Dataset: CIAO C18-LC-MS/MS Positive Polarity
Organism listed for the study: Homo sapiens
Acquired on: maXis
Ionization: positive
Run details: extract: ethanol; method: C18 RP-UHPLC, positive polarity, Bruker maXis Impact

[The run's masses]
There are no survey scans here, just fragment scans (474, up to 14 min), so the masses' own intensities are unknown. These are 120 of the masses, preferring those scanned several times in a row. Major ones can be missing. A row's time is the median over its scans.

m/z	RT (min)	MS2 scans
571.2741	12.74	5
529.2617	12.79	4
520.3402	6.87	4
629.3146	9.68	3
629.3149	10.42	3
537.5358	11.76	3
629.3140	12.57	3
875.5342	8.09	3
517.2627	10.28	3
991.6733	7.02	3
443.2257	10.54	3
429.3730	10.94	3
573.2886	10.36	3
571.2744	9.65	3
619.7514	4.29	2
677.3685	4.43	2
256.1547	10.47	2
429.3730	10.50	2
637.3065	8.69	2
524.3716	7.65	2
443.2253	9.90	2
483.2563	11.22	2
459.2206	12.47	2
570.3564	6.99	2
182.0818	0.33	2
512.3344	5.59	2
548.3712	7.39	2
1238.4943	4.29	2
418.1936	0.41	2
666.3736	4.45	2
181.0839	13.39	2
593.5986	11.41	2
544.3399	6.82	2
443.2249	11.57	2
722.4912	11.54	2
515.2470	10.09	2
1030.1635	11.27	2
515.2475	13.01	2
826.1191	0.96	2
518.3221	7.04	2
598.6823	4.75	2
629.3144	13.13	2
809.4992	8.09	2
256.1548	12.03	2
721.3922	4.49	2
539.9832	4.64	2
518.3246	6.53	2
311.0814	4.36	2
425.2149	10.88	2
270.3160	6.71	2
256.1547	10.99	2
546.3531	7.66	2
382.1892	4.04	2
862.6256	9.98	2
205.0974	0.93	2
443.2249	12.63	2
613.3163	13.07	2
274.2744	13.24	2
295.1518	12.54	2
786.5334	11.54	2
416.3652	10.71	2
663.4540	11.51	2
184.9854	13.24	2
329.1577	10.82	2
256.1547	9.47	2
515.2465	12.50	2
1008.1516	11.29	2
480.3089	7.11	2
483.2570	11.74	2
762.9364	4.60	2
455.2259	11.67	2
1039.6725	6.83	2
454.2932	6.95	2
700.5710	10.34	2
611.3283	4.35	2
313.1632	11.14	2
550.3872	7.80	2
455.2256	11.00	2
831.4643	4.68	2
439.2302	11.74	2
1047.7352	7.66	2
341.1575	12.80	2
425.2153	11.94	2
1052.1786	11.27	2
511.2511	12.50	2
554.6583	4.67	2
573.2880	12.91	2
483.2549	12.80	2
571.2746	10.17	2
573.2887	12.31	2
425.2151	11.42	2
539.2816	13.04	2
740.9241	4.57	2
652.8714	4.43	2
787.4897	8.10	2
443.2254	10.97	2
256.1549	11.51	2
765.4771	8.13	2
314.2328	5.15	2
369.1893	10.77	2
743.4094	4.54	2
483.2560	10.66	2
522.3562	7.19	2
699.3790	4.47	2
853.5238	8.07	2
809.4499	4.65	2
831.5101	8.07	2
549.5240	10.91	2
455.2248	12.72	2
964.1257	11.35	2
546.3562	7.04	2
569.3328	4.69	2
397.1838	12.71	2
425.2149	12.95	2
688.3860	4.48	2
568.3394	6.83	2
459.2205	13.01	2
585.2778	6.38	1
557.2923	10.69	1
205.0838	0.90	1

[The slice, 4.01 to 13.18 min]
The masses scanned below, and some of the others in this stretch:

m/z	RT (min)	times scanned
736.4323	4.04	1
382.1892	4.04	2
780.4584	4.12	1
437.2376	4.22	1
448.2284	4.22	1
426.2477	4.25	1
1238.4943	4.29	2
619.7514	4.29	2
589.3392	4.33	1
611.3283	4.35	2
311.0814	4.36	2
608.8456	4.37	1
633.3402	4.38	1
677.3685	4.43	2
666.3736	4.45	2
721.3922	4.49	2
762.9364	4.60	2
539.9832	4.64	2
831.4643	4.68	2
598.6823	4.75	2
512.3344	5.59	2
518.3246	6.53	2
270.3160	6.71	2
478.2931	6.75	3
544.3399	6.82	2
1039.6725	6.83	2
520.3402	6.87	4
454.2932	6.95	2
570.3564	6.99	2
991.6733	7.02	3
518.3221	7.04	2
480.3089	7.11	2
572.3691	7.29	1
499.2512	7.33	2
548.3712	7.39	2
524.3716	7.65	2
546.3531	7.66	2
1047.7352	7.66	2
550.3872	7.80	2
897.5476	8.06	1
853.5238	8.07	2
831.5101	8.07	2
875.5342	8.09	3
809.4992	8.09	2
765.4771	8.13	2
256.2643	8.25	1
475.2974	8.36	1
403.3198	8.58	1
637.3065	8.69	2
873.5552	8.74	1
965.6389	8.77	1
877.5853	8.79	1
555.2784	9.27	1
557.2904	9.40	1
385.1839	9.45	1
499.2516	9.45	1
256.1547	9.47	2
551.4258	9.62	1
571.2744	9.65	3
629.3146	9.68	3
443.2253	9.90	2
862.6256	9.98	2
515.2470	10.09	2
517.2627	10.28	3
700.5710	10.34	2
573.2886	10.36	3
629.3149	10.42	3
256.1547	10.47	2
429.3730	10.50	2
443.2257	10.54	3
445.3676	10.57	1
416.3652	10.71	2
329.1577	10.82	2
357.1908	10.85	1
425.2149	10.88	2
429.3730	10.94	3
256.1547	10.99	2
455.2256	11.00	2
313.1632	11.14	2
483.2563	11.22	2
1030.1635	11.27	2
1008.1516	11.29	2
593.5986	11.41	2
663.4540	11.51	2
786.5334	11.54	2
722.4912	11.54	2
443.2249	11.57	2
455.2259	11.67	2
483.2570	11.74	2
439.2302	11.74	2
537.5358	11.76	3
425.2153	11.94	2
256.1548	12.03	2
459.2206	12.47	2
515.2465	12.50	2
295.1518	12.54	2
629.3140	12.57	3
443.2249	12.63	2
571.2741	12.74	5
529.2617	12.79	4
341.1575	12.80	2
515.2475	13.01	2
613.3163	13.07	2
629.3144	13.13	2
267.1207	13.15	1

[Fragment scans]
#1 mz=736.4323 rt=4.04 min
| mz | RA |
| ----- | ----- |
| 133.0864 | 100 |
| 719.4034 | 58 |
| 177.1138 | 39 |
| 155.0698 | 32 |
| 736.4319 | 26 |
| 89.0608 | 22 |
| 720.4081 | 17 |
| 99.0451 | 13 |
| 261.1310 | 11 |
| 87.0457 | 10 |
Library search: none. No formula scored well. Low-mass fragments fit 133.0864 C6H13O3+, 99.0451 C5H7O2+.

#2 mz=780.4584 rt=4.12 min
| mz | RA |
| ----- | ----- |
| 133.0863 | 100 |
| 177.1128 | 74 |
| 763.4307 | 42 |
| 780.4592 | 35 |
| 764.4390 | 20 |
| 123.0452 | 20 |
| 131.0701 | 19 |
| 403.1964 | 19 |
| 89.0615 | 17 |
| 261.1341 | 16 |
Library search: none. No formula scored well. Low-mass fragments fit 133.0863 C6H13O3+.

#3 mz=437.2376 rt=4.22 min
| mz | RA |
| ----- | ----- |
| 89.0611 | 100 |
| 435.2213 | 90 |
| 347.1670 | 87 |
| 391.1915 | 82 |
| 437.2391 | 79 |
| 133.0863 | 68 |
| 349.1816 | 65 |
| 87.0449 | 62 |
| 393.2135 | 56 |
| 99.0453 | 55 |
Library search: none. No formula scored well. Low-mass fragments fit 133.0863 C6H13O3+, 87.0449 C4H7O2+.

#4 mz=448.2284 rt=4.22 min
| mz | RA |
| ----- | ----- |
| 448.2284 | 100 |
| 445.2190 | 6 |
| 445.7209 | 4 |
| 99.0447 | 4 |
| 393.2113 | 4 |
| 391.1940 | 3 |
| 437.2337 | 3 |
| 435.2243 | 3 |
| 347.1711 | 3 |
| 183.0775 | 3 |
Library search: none. No formula scored well. Low-mass fragments fit 99.0447 C5H7O2+.

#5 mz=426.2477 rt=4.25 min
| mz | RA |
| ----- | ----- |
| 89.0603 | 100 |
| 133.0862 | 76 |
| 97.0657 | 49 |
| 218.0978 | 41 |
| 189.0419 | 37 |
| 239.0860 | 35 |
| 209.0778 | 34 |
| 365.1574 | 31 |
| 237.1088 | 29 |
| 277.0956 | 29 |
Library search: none. No formula scored well. Low-mass fragments fit 133.0862 C6H13O3+, 97.0657 C6H9O+, 89.0603 C4H9O2+.

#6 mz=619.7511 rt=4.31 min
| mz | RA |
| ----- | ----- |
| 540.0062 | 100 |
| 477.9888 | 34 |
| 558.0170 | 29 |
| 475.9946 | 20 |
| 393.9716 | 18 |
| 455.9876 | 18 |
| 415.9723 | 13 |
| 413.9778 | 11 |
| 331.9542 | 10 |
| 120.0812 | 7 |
Likely inorganic or metal-containing ion. Estimated probability 0.80.

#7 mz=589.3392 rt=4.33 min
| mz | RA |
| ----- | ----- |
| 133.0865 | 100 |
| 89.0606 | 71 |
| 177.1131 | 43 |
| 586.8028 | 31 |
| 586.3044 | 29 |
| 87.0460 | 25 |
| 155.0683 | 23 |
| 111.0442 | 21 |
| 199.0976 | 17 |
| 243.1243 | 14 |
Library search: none. No formula scored well. Low-mass fragments fit 133.0865 C6H13O3+, 111.0442 C6H7O2+, 89.0606 C4H9O2+.

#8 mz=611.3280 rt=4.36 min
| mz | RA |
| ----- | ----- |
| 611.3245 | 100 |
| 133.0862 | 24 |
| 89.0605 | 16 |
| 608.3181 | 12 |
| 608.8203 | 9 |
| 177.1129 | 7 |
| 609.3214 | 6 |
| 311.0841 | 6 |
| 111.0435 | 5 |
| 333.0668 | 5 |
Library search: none. No formula scored well. Low-mass fragments fit 133.0862 C6H13O3+, 89.0605 C4H9O2+.

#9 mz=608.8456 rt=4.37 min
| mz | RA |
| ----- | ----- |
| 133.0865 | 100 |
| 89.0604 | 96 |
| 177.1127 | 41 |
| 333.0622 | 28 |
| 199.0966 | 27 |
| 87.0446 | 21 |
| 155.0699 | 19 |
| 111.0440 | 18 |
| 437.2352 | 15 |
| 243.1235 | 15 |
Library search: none. No formula scored well. Low-mass fragments fit 133.0865 C6H13O3+, 89.0604 C4H9O2+, 87.0446 C4H7O2+.

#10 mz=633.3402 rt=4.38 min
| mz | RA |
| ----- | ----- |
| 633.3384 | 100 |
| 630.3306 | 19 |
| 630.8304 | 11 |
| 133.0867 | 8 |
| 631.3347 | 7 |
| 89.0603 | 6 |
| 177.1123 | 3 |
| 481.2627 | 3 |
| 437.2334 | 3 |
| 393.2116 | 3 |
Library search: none. No formula scored well. Low-mass fragments fit 133.0867 C6H13O3+, 89.0603 C4H9O2+.

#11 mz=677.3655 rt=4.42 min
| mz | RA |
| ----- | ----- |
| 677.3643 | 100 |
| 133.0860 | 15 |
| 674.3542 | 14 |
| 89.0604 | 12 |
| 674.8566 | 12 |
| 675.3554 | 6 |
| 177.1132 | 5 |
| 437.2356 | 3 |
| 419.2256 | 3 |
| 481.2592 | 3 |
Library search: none. No formula scored well. Low-mass fragments fit 89.0604 C4H9O2+.

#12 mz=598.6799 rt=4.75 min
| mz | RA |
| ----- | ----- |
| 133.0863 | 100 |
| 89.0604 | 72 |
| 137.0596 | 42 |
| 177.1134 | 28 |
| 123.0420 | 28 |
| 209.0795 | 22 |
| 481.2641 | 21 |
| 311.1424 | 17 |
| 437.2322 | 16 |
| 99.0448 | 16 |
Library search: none. No formula scored well. Low-mass fragments fit 133.0863 C6H13O3+, 99.0448 C5H7O2+, 89.0604 C4H9O2+.

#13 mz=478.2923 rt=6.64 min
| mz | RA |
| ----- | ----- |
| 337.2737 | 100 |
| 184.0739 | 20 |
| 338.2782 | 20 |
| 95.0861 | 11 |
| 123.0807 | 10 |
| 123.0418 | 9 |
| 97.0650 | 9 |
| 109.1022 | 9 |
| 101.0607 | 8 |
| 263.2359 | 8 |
Ion formula probably C23H45NO7P+.

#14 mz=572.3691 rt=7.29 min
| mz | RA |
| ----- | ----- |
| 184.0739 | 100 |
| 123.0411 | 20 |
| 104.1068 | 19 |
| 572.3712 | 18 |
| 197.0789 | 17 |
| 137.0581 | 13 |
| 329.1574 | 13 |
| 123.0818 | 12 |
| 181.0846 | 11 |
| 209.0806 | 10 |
Ion formula probably C28H56NNaO7P+. Estimated probability 0.76.
Peak formulas, by exact mass:
m/z 104.1068 C5H14NO+
m/z 572.3712 precursor

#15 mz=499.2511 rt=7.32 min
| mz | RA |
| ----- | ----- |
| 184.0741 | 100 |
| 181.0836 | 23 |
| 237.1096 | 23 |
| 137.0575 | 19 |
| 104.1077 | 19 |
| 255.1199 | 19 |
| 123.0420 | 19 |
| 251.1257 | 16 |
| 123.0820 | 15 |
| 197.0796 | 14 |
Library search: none. No formula scored well. Low-mass fragments fit 104.1077 C5H14NO+.

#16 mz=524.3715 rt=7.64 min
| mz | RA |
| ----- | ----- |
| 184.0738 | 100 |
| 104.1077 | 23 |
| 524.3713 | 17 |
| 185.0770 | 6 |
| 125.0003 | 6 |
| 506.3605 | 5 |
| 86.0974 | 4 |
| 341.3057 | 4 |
LPC 18:0, C26H54NO7P, [M+H]+; lysophosphatidylcholine by its class-specific fragments. Branching and the place of the chain on the backbone are not determined.
Peak formulas, by exact mass:
m/z 86.0974 C5H12N+
m/z 104.1077 C5H14NO+
m/z 125.0003 C2H6O4P+
m/z 184.0738 C5H15NO4P+
m/z 524.3713 precursor

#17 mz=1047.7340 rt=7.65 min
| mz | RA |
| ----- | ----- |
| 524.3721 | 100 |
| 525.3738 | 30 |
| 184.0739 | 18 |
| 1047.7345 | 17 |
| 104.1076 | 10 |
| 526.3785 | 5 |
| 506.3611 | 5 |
Appears at about the same time as scan 16, and together they fit one molecule, C26H54NO7P, as [M+H]+ there and [2M+H]+ here. That would make the ion C52H109N2O14P2+.

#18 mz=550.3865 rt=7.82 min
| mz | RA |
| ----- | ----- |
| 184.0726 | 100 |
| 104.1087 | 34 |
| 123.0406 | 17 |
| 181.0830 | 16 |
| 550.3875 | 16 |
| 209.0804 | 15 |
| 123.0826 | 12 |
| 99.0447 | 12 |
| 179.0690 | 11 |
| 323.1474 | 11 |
Ion formula C28H57NO7P+; adduct and structure open.

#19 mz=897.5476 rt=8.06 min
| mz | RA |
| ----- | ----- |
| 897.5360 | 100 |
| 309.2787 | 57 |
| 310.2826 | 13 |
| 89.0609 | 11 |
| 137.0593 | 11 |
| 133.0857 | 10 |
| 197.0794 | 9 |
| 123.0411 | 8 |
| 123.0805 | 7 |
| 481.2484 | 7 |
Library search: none. No formula scored well.

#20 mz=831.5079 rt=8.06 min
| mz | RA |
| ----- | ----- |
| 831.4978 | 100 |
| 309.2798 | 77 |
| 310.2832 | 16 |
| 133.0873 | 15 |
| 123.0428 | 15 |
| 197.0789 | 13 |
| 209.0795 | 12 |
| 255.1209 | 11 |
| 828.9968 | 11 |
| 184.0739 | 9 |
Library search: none. No formula scored well.

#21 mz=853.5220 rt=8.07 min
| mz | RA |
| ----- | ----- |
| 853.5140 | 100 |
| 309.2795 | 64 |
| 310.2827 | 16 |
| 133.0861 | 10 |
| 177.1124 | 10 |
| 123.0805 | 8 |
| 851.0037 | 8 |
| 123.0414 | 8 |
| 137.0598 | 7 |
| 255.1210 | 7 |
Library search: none. No formula scored well. Low-mass fragments fit 133.0861 C6H13O3+.

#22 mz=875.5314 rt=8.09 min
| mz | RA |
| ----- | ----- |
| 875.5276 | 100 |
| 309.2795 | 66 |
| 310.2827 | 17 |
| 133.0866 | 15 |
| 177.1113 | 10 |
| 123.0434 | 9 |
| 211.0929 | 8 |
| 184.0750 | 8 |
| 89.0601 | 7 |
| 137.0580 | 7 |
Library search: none. No formula scored well. Low-mass fragments fit 133.0866 C6H13O3+, 89.0601 C4H9O2+.

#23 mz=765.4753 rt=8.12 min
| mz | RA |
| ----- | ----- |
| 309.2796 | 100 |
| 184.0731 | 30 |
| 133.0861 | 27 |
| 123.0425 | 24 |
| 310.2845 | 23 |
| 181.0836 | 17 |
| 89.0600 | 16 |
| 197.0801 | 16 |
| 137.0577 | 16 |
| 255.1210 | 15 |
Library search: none. No formula scored well. Low-mass fragments fit 133.0861 C6H13O3+, 89.0600 C4H9O2+.

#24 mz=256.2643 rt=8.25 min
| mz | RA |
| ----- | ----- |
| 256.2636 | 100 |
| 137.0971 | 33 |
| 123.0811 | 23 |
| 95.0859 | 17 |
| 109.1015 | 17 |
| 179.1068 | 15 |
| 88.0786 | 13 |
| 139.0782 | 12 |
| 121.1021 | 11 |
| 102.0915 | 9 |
Ion formula C16H34NO+; adduct and structure open. This scan alone may not settle the call.

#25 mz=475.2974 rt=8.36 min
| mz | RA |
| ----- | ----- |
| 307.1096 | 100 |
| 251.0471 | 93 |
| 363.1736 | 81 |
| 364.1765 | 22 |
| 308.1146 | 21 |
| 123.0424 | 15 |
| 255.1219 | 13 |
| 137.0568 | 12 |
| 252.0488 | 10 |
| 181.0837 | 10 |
C28H44O4P+; most likely C28H43O4P as [M+H]+. No structure assigned. Estimated probability 0.87.
Peak formulas, by exact mass:
m/z 251.0471 C12H12O4P+
m/z 307.1096 C16H20O4P+ (loss of C12H24)
m/z 363.1736 C20H28O4P+ (loss of C8H16)
Possible structures for C28H43O4P [M+H]+ (probability):
bis(2,4-ditert-butylphenyl) hydrogen phosphate, CC(C)(C)c1ccc(OP(=O)(O)Oc2ccc(C(C)(C)C)cc2C(C)(C)C)c(C(C)(C)C)c1 0.44
bis(2,6-ditert-butylphenyl) hydrogen phosphate, CC(C)(C)c1cccc(C(C)(C)C)c1OP(=O)(O)Oc1c(C(C)(C)C)cccc1C(C)(C)C 0.07
bis(4-tert-butylphenyl) 2-ethylhexyl phosphate, CCCCC(CC)COP(=O)(Oc1ccc(C(C)(C)C)cc1)Oc1ccc(C(C)(C)C)cc1 0.04
CC(C)(C)CC(C)(C)c1ccc(OP(=O)(O)Oc2ccc(C(C)(C)CC(C)(C)C)cc2)cc1 0.03
not listed 0.42

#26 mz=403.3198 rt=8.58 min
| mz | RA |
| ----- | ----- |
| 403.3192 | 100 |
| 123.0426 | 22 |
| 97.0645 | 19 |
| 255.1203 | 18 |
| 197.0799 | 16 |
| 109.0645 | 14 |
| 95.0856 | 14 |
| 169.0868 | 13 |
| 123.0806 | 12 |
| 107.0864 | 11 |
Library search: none. No formula scored well. Low-mass fragments fit 169.0868 C9H13O3+, 107.0864 C8H11+, 95.0856 C7H11+.

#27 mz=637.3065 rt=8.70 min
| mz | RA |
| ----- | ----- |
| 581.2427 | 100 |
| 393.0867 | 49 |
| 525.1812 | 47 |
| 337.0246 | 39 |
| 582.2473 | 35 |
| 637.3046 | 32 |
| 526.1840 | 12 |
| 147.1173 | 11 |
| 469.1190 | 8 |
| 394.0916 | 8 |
Ion formula probably C33H51O8P2+.

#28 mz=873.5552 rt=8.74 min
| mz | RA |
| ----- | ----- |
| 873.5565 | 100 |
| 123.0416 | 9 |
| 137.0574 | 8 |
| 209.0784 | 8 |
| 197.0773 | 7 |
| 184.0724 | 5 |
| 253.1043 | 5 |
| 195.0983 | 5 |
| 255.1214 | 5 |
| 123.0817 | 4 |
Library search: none. No formula scored well.

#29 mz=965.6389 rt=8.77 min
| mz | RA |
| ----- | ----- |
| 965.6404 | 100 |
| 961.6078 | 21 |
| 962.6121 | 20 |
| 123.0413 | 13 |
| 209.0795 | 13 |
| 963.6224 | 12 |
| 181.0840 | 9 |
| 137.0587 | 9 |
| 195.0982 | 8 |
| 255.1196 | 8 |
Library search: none. No formula scored well.

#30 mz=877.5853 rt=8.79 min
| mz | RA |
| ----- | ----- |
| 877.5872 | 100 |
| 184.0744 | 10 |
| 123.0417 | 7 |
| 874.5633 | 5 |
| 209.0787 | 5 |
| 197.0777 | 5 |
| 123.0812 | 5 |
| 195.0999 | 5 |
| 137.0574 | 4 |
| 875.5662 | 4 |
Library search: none. No formula scored well.

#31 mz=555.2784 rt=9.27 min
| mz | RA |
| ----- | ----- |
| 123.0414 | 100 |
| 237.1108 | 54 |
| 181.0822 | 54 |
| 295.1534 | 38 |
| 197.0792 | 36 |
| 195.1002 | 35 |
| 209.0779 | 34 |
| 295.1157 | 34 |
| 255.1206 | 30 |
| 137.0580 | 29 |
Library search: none. No formula scored well.

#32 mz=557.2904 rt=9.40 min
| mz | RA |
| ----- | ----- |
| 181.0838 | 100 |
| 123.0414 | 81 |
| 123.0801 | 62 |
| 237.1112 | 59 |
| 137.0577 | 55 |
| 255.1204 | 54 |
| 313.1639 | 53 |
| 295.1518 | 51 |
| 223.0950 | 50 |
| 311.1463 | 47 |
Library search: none. No formula scored well.

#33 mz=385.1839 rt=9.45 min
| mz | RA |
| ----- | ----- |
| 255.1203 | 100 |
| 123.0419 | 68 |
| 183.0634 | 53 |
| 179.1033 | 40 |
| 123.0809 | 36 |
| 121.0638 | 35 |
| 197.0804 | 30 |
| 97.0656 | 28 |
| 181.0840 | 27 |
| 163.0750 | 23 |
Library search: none. No formula scored well. Low-mass fragments fit 97.0656 C6H9O+.

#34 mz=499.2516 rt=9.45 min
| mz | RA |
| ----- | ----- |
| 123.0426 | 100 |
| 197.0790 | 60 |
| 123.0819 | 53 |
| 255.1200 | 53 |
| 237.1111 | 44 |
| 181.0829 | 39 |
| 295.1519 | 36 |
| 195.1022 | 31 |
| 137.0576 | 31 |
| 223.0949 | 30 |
C23H40NaO10+; most likely C23H40O10 as [M+Na]+. No structure assigned. This scan alone may not settle the call. Estimated probability 0.71.
Peak formulas, by exact mass:
m/z 223.0949 C10H16NaO4+
m/z 295.1519 C14H24NaO5+

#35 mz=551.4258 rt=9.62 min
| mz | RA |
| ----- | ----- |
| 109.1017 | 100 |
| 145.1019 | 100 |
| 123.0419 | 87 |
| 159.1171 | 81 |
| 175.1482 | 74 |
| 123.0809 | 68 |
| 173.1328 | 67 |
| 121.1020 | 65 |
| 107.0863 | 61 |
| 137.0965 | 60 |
C40H55O+; most likely C40H54O as [M+H]+. No structure assigned. Estimated probability 0.76. Likely class: Prenol lipids. This scan alone may not settle the call.
Peak formulas, by exact mass:
m/z 107.0863 C8H11+
m/z 109.1017 C8H13+
m/z 121.1020 C9H13+
m/z 137.0965 C9H13O+
m/z 145.1019 C11H13+
m/z 159.1171 C12H15+
m/z 173.1328 C13H17+
m/z 175.1482 C13H19+

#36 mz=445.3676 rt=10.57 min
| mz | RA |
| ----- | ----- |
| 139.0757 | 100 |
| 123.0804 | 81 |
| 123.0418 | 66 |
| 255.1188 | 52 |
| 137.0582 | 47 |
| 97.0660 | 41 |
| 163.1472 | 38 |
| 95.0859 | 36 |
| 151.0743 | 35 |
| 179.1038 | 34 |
Ion formula probably C29H49O3+. This scan alone may not settle the call.

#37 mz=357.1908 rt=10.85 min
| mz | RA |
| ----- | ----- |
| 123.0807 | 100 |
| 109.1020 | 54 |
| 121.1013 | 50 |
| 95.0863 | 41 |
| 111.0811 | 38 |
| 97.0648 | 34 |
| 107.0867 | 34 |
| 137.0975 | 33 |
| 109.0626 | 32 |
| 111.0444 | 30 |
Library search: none. Ranked ion formulas (unconfirmed): C18H29O7+, score 0.38. Low-mass fragments fit 121.1013 C9H13+, 111.0811 C7H11O+, 111.0444 C6H7O2+, 109.1020 C8H13+, 97.0648 C6H9O+, 95.0863 C7H11+.

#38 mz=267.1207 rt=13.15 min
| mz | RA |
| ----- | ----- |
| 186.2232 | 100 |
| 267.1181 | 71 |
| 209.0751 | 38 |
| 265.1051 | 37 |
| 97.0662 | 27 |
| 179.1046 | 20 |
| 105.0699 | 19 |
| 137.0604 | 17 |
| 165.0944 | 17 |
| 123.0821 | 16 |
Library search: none. No formula scored well. Low-mass fragments fit 105.0699 C8H9+.

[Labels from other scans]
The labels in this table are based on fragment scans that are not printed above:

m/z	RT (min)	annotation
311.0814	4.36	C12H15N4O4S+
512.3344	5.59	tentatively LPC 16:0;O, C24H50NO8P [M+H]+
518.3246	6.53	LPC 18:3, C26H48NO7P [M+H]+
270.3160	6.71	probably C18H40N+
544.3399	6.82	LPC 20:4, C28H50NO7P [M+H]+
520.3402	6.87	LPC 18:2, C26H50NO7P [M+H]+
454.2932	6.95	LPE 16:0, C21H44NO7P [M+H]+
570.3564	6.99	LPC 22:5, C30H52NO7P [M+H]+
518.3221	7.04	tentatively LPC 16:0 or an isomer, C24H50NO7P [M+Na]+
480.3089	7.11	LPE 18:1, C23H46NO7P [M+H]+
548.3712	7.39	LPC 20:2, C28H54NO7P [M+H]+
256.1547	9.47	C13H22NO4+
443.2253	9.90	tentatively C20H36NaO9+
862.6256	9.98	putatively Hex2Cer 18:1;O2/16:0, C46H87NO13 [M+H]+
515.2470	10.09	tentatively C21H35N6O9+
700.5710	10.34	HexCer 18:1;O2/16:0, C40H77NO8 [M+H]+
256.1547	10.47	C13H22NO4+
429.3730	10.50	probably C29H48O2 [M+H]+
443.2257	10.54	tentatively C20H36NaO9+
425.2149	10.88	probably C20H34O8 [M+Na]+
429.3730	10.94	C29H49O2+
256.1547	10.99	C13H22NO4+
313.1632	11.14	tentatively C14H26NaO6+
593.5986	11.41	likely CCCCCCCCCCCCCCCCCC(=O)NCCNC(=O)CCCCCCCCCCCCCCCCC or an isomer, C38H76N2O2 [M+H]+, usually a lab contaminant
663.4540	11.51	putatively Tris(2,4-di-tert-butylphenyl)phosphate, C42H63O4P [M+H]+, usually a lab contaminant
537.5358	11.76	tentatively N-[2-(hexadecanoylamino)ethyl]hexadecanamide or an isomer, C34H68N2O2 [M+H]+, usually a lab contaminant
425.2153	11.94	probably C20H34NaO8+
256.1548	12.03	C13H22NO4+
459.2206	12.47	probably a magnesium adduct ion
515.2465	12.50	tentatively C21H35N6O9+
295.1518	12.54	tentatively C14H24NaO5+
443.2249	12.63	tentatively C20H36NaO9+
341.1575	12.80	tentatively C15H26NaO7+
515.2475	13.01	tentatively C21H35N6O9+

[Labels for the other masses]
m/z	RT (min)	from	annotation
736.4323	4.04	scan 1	unknown
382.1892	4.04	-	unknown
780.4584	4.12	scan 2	unknown
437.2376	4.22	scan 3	unknown
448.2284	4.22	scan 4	unknown
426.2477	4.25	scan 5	unknown
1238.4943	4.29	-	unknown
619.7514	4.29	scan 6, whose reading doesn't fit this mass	unknown
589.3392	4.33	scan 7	unknown
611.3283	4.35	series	probably a PEG-type polymer or detergent, one of a series with steps of C2H4O
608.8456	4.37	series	probably a PEG-type polymer or detergent, one of a series with steps of C2H4O
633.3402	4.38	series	probably a PEG-type polymer or detergent, one of a series with steps of C2H4O
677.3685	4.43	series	probably a PEG-type polymer or detergent, one of a series with steps of C2H4O
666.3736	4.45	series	probably a PEG-type polymer or detergent, one of a series with steps of C2H4O
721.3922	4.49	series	probably a PEG-type polymer or detergent, one of a series with steps of C2H4O
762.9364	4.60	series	probably a PEG-type polymer or detergent, one of a series with steps of C2H4O
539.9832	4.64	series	probably a PEG-type polymer or detergent, one of a series with steps of C2H4O
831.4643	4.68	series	probably a PEG-type polymer or detergent, one of a series with steps of C2H4O
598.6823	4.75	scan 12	unknown
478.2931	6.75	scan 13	tentatively C23H45NO7P+
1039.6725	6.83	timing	probably [2M+H]+ of the molecule that gives 520.3402 (LPC 18:2)
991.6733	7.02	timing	probably [2M+H]+ of the molecule that gives 518.3221 (tentatively LPC 16:0 or an isomer)
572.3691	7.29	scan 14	tentatively C28H56NNaO7P+
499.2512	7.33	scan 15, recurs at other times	unknown (perhaps background, or a peak's tail)
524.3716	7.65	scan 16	LPC 18:0, C26H54NO7P [M+H]+
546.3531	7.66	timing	probably [M+Na]+ of the molecule that gives 524.3716 (LPC 18:0)
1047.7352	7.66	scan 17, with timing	probably [2M+H]+ of the molecule that gives 524.3716 (LPC 18:0)
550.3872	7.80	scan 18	probably C28H57NO7P+
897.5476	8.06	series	probably a PEG-type polymer or detergent, one of a series with steps of C2H4O
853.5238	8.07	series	probably a PEG-type polymer or detergent, one of a series with steps of C2H4O
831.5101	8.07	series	probably a PEG-type polymer or detergent, one of a series with steps of C2H4O
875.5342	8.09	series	probably a PEG-type polymer or detergent, one of a series with steps of C2H4O
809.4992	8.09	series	probably a PEG-type polymer or detergent, one of a series with steps of C2H4O
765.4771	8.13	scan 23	unknown
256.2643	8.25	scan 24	probably C16H34NO+
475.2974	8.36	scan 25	probably C28H43O4P [M+H]+
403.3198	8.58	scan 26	unknown
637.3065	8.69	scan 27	tentatively C33H51O8P2+
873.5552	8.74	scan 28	unknown
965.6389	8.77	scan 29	unknown
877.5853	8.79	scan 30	unknown
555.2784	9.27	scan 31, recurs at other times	unknown (perhaps background, or a peak's tail)
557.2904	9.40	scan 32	unknown
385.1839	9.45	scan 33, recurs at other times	unknown (perhaps background, or a peak's tail)
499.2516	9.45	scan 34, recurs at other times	probably C23H40O10 [M+Na]+ (perhaps background, or a peak's tail)
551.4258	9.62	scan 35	probably C40H54O [M+H]+
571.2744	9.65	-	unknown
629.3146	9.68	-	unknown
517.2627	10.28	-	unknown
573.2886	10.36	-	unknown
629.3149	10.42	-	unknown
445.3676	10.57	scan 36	tentatively C29H49O3+
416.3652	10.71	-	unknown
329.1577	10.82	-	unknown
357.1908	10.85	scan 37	unknown
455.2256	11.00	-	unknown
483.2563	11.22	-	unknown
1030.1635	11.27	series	probably a PEG-type polymer or detergent, one of a series with steps of C2H4O
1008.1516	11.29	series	probably a PEG-type polymer or detergent, one of a series with steps of C2H4O
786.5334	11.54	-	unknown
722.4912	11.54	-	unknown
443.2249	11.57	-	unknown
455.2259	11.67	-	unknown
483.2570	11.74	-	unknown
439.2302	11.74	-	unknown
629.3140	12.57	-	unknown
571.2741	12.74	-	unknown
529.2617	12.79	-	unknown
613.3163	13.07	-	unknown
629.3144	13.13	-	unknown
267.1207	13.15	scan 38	unknown

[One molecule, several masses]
- At 6.87 min, 2 masses probably come from one molecule, LPC 18:2 (C26H50NO7P): 520.3402 [M+H]+ and 1039.6725 [2M+H]+.
- At 7.04 min, 2 masses probably come from one molecule, tentatively LPC 16:0 or an isomer (C24H50NO7P): 518.3221 [M+Na]+ and 991.6733 [2M+H]+.
- At 7.65 min, 3 masses probably come from one molecule, LPC 18:0 (C26H54NO7P): 524.3716 [M+H]+, 546.3531 [M+Na]+ and 1047.7352 [2M+H]+.